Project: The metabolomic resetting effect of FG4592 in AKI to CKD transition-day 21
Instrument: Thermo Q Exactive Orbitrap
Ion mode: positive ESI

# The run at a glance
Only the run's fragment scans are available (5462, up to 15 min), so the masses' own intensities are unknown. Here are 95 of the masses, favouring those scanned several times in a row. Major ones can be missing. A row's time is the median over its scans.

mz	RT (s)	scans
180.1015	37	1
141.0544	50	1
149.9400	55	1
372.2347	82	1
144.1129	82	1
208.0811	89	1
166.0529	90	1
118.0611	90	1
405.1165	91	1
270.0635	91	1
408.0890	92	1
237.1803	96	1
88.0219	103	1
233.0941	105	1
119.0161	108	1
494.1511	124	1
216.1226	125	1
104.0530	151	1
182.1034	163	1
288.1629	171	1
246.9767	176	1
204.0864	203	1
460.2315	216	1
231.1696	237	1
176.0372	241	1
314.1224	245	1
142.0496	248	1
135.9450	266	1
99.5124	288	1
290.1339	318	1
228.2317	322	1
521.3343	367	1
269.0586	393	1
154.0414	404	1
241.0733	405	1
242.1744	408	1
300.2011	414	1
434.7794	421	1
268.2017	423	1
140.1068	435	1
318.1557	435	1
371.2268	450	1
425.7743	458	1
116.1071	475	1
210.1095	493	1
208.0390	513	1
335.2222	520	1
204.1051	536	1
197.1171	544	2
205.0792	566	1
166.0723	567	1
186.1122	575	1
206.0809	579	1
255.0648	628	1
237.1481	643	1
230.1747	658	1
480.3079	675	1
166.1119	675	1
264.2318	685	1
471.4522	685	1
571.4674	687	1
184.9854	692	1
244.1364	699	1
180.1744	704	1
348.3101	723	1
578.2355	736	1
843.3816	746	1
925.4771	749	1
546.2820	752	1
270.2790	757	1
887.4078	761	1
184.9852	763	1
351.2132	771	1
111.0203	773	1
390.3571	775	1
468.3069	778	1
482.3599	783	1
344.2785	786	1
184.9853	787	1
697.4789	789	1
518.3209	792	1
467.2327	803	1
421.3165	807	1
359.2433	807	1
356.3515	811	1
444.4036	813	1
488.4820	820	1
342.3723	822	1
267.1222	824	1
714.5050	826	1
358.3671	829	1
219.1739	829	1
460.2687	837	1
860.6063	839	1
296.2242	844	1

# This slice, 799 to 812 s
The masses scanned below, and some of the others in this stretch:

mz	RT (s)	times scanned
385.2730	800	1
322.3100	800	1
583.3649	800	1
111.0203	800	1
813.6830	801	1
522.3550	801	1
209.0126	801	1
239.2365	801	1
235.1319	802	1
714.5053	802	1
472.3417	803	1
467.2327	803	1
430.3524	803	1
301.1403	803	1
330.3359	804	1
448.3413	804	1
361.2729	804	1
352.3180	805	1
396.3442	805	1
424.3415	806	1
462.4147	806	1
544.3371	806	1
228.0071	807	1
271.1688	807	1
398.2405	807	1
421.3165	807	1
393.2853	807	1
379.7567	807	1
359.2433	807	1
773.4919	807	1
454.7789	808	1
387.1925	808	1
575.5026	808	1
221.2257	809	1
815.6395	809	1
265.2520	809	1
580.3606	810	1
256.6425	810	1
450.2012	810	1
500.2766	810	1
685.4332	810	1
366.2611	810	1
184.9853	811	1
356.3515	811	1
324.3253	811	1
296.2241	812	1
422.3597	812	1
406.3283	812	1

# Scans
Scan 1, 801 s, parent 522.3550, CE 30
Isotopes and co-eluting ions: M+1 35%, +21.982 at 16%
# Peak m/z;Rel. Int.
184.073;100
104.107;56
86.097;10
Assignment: Fragments are those of a lysophosphatidylcholine. Mass fits LPC 18:1, C26H52NO7P, as [M+H]+. The chain is known only by its carbons and double bonds.
Peak formulas, by exact mass: 86.097 C5H12N+; 104.107 C5H14NO+; 184.073 C5H15NO4P+

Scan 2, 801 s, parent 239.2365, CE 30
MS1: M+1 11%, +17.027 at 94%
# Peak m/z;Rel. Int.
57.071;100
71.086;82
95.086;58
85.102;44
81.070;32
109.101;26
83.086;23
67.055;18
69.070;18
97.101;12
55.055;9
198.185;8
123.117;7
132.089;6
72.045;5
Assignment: Composition C16H31O+; not identified further. Class: Fatty Acyls.
Peak formulas, by exact mass: 55.055 C4H7+; 57.071 C4H9+; 67.055 C5H7+; 69.070 C5H9+; 71.086 C5H11+; 81.070 C6H9+; 83.086 C6H11+; 85.102 C6H13+; 95.086 C7H11+; 97.101 C7H13+; 109.101 C8H13+; 123.117 C9H15+

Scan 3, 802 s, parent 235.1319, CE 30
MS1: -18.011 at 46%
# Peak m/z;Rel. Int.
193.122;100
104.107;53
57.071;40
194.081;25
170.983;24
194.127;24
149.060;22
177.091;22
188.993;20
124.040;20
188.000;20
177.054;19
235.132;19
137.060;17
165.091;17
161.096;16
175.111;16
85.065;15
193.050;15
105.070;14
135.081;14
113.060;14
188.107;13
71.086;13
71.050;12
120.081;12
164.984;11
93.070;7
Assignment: Precursor loses C2H2O to 193.122, C2H4O2 to 175.111. By mass alone: 135.081 C9H11O+, 113.060 C6H9O2+, 105.070 C8H9+, 104.107 C5H14NO+, 93.070 C7H9+, 85.065 C5H9O+, 71.086 C5H11+. Possible markers: 104.107 (choline).

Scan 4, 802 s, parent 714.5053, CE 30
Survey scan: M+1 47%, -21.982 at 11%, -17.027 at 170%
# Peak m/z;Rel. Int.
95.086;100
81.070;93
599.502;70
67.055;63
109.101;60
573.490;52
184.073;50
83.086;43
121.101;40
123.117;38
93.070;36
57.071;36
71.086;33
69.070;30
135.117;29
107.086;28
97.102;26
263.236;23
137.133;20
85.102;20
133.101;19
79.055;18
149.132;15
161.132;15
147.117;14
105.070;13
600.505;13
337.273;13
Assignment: Composition C39H73NO8P+; not identified further. Class: Glycerophospholipids.
Peak formulas, by exact mass: 57.071 C4H9+; 67.055 C5H7+; 69.070 C5H9+; 71.086 C5H11+; 79.055 C6H7+; 81.070 C6H9+; 83.086 C6H11+; 85.102 C6H13+; 93.070 C7H9+; 95.086 C7H11+; 97.102 C7H13+; 105.070 C8H9+; 107.086 C8H11+; 109.101 C8H13+; 121.101 C9H13+; 123.117 C9H15+; 133.101 C10H13+; 135.117 C10H15+; 137.133 C10H17+; 147.117 C11H15+; 149.132 C11H17+; 161.132 C12H17+; 184.073 C5H15NO4P+; 573.490 C37H65O4+

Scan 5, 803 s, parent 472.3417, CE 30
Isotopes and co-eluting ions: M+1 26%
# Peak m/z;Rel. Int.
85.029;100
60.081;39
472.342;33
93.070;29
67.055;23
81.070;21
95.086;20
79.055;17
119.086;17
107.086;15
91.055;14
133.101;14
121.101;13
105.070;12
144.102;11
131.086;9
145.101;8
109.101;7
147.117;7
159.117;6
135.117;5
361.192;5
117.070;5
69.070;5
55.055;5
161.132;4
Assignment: Composition C29H46NO4+; not identified further. Class: Fatty Acyls.
Peak formulas, by exact mass: 55.055 C4H7+; 60.081 C3H10N+; 67.055 C5H7+; 69.070 C5H9+; 79.055 C6H7+; 81.070 C6H9+; 85.029 C4H5O2+; 91.055 C7H7+; 93.070 C7H9+; 95.086 C7H11+; 105.070 C8H9+; 107.086 C8H11+; 109.101 C8H13+; 117.070 C9H9+; 119.086 C9H11+; 121.101 C9H13+; 131.086 C10H11+; 133.101 C10H13+; 135.117 C10H15+; 144.102 C7H14NO2+; 145.101 C11H13+; 147.117 C11H15+; 159.117 C12H15+; 161.132 C12H17+; 472.342 C29H46NO4+ (precursor)

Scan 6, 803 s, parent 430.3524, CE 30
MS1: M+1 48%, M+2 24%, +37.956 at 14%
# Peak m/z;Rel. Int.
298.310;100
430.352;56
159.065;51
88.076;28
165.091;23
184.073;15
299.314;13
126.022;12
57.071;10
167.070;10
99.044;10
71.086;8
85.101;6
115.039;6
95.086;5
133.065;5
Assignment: Ion C24H48NO5+; neutral C24H47NO5, RDBE 2; structure open.
Peak formulas, by exact mass: 57.071 C4H9+; 71.086 C5H11+; 85.101 C6H13+; 88.076 C4H10NO+; 95.086 C7H11+; 99.044 C5H7O2+; 115.039 C5H7O3+; 133.065 C9H9O+; 159.065 C7H11O4+; 165.091 C10H13O2+; 167.070 C9H11O3+; 298.310 C19H40NO+; 430.352 C24H48NO5+ (precursor)

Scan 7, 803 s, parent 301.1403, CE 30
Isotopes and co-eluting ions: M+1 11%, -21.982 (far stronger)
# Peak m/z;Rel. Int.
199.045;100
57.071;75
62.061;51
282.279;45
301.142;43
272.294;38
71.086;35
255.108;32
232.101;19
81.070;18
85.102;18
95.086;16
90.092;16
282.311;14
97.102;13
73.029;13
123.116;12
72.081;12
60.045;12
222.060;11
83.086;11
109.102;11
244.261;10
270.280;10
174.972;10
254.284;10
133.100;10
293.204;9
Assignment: Composition C16H22NaO4+; not identified further. Another ion of the same compound would help confirm this.

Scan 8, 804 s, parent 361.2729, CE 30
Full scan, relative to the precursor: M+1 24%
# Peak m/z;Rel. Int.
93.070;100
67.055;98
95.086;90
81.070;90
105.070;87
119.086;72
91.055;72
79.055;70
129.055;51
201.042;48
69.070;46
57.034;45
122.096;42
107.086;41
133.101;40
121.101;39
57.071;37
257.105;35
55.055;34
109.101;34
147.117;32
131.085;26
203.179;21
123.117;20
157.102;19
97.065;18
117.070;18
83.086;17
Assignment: Composition C23H37O3+; not identified further.
Peak formulas, by exact mass: 55.055 C4H7+; 57.034 C3H5O+; 57.071 C4H9+; 67.055 C5H7+; 69.070 C5H9+; 79.055 C6H7+; 81.070 C6H9+; 83.086 C6H11+; 91.055 C7H7+; 93.070 C7H9+; 95.086 C7H11+; 97.065 C6H9O+; 105.070 C8H9+; 107.086 C8H11+; 109.101 C8H13+; 117.070 C9H9+; 119.086 C9H11+; 121.101 C9H13+; 123.117 C9H15+; 129.055 C6H9O3+; 131.085 C10H11+; 133.101 C10H13+; 147.117 C11H15+; 157.102 C12H13+

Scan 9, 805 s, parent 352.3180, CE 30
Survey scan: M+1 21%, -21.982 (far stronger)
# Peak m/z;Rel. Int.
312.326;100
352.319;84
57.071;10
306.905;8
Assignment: Composition C20H43NNaO2+; not identified further. Another ion of the same compound would help confirm this.
Peak formulas, by exact mass: 57.071 C4H9+; 312.326 C20H42NO+; 352.319 C20H43NNaO2+ (precursor)

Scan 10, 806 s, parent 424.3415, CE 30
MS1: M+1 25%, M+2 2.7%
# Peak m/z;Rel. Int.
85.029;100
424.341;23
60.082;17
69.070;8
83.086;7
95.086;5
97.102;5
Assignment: Composition C25H46NO4+; not identified further. Class: Fatty Acyls.
Peak formulas, by exact mass: 60.082 C3H10N+; 69.070 C5H9+; 83.086 C6H11+; 85.029 C4H5O2+; 95.086 C7H11+; 97.102 C7H13+; 424.341 C25H46NO4+ (precursor)

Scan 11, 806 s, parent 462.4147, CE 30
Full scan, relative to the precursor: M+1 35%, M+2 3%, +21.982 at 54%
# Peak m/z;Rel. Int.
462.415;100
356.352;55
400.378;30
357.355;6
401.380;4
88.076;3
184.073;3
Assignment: Tentative composition C26H56NO5+.
Peak formulas, by exact mass: 88.076 C4H10NO+; 356.352 C22H46NO2+; 400.378 C24H50NO3+; 462.415 C26H56NO5+ (precursor)

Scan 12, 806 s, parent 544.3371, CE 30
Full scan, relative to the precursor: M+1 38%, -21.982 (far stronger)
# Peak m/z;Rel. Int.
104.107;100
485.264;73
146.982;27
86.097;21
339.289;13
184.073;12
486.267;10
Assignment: Comes out with scan 1, and together they fit one molecule, C26H52NO7P, as [M+H]+ there and [M+Na]+ here. [M+Na]+ of LPC 18:1, C26H52NO7P; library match, given at the level the spectrum supports. Double-bond position and branching are not determined. Class: lysophosphatidylcholine.
Peak formulas, by exact mass: 86.097 C5H12N+; 104.107 C5H14NO+; 146.982 C2H5NaO4P+; 339.289 C21H39O3+; 485.264 C23H43NaO7P+

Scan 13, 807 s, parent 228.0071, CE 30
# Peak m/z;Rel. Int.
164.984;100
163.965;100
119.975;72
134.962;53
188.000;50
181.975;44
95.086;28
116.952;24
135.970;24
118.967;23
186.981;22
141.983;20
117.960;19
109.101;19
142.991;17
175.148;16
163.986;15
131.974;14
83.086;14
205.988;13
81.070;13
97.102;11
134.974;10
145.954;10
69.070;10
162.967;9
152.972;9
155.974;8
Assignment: Likely inorganic or metal-containing ion. The spectrum may be mixed.

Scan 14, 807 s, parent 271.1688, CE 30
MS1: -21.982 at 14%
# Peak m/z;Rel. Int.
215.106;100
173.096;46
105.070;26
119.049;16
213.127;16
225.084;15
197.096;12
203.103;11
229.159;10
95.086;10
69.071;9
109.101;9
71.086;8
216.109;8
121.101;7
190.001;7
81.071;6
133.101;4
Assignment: Ion C18H23O2+, likely [M+H]+ of C18H22O2; structure open.
Candidates for C18H22O2 [M+H]+, with the chance of each: CC(=O)c1cc2c(c(CC=C(C)C)c1)OC(C)(C)C=C2 (6%); CC(=O)c1cc2c(c3c1CC(C)=CC3)OC(C)(C)CC2 (4%); other (90%)
Peak formulas, by exact mass: 69.071 C5H9+; 71.086 C5H11+; 81.071 C6H9+; 95.086 C7H11+; 105.070 C8H9+; 109.101 C8H13+; 119.049 C8H7O+; 121.101 C9H13+; 133.101 C10H13+; 173.096 C12H13O+; 197.096 C14H13O+; 213.127 C15H17O+; 215.106 C14H15O2+; 229.159 C16H21O+

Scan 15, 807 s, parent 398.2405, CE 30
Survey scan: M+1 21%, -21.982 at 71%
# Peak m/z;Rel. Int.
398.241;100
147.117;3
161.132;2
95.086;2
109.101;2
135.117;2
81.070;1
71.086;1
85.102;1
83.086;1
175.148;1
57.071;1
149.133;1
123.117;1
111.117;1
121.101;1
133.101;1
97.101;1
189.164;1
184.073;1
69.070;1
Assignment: [M+Na]+ of C21H33N3O3; best candidate, uncertain: CC(C)(C)C(=O)Nc1cc(NC(=O)C(C)(C)C)cc(NC(=O)C(C)(C)C)c1. Class: Benzene and substituted derivatives. Another ion of the same compound would help confirm this.
Peak formulas, by exact mass: 57.071 C4H9+; 69.070 C5H9+; 71.086 C5H11+; 81.070 C6H9+; 83.086 C6H11+; 85.102 C6H13+; 95.086 C7H11+; 97.101 C7H13+; 109.101 C8H13+; 111.117 C8H15+; 121.101 C9H13+; 123.117 C9H15+; 133.101 C10H13+; 135.117 C10H15+; 147.117 C11H15+; 149.133 C11H17+; 161.132 C12H17+; 175.148 C13H19+; 189.164 C14H21+; 398.241 C21H33N3NaO3+ (precursor)

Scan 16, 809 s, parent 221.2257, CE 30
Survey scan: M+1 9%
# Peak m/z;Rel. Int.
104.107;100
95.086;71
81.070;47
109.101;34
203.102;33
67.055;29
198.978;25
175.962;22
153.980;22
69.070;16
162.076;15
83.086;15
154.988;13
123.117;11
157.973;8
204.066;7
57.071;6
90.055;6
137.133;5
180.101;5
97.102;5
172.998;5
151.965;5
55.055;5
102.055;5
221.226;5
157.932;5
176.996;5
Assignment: Composition C16H29+; not identified further. Some main peaks are unassigned, so the spectrum may be mixed.

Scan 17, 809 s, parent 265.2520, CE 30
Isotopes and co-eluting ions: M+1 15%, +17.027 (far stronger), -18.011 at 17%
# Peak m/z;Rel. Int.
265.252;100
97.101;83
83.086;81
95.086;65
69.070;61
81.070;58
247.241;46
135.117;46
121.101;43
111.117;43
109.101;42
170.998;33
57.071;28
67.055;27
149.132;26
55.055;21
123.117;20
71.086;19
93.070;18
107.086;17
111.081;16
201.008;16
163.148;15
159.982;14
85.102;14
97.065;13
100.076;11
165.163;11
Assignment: Ion C18H33O+, likely [M+H-H2O]+ of C18H34O2; structure open.
Peak formulas, by exact mass: 55.055 C4H7+; 57.071 C4H9+; 67.055 C5H7+; 69.070 C5H9+; 71.086 C5H11+; 81.070 C6H9+; 83.086 C6H11+; 85.102 C6H13+; 93.070 C7H9+; 95.086 C7H11+; 97.065 C6H9O+; 97.101 C7H13+; 107.086 C8H11+; 109.101 C8H13+; 111.081 C7H11O+; 111.117 C8H15+; 121.101 C9H13+; 123.117 C9H15+; 135.117 C10H15+; 149.132 C11H17+; 163.148 C12H19+; 165.163 C12H21+; 265.252 C18H33O+ (precursor)

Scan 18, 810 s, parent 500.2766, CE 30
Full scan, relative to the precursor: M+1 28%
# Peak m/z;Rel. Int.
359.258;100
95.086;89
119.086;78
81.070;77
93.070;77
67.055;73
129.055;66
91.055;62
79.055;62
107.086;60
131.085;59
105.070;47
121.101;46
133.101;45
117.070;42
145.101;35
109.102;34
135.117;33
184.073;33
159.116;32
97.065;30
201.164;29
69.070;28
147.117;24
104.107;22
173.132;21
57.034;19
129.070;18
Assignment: Composition C25H43NO7P+; not identified further.
Peak formulas, by exact mass: 57.034 C3H5O+; 67.055 C5H7+; 69.070 C5H9+; 79.055 C6H7+; 81.070 C6H9+; 91.055 C7H7+; 93.070 C7H9+; 95.086 C7H11+; 97.065 C6H9O+; 104.107 C5H14NO+; 105.070 C8H9+; 107.086 C8H11+; 109.102 C8H13+; 117.070 C9H9+; 119.086 C9H11+; 121.101 C9H13+; 129.055 C6H9O3+; 129.070 C10H9+; 131.085 C10H11+; 133.101 C10H13+; 135.117 C10H15+; 145.101 C11H13+; 147.117 C11H15+; 159.116 C12H15+; 173.132 C13H17+; 184.073 C5H15NO4P+; 201.164 C15H21+; 359.258 C23H35O3+

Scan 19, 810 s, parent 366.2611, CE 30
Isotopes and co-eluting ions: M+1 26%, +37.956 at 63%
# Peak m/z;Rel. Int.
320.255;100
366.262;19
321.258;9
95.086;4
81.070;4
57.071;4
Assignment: Tentative composition C19H37NNaO4+.

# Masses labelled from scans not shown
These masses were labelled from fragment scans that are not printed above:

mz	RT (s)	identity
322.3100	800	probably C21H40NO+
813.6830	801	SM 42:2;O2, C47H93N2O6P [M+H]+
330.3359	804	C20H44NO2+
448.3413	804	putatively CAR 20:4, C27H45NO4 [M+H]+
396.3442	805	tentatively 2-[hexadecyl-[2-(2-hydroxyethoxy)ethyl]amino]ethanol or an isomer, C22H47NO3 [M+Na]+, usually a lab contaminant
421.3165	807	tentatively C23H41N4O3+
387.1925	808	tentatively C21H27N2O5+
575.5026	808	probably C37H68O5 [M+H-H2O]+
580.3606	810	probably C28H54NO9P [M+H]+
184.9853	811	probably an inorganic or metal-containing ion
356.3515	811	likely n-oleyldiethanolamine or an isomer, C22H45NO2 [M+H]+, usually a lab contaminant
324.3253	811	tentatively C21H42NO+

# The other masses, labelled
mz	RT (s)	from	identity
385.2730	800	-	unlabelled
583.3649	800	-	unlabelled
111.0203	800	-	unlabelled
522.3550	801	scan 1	LPC 18:1, C26H52NO7P [M+H]+
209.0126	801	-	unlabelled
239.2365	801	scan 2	C16H31O+
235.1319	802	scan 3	unlabelled
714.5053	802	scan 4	C39H73NO8P+
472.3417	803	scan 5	C29H46NO4+
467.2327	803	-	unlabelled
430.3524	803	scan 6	C24H48NO5+
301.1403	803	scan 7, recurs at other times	probably C16H22NaO4+ (perhaps background, or a peak's tail)
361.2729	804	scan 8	C23H37O3+
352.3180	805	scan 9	probably C20H43NNaO2+
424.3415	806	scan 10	C25H46NO4+
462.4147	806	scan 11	tentatively C26H56NO5+
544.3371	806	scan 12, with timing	probably [M+Na]+ of the molecule that gives 522.3550 (LPC 18:1)
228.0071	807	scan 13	probably an inorganic or metal-containing ion
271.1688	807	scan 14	probably C18H22O2 [M+H]+
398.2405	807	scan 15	tentatively CC(C)(C)C(=O)Nc1cc(NC(=O)C(C)(C)C)cc(NC(=O)C(C)(C)C)c1, C21H33N3O3 [M+Na]+, usually a lab contaminant
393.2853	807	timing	probably [M+NH4]+ of the molecule that gives 398.2405 (C21H33N3O3), usually a lab contaminant
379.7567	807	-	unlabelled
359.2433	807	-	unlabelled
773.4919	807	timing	probably [2M+Na]+ of the molecule that gives 398.2405 (C21H33N3O3), usually a lab contaminant
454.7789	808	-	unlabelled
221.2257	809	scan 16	probably C16H29+ (the spectrum may be mixed)
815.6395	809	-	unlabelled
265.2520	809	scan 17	probably C18H34O2 [M+H-H2O]+
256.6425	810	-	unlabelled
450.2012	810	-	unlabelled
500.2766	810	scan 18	C25H43NO7P+
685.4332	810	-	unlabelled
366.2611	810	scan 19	tentatively C19H37NNaO4+
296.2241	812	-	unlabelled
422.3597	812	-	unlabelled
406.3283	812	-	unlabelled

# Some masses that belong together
- At 801 s, 2 masses probably come from one molecule, LPC 18:1 (C26H52NO7P): 522.3550 [M+H]+ and 544.3371 [M+Na]+.
- At 807 s, 3 masses probably come from one molecule, tentatively CC(C)(C)C(=O)Nc1cc(NC(=O)C(C)(C)C)cc(NC(=O)C(C)(C)C)c1 (C21H33N3O3), usually a lab contaminant: 398.2405 [M+Na]+, 393.2853 [M+NH4]+ and 773.4919 [2M+Na]+.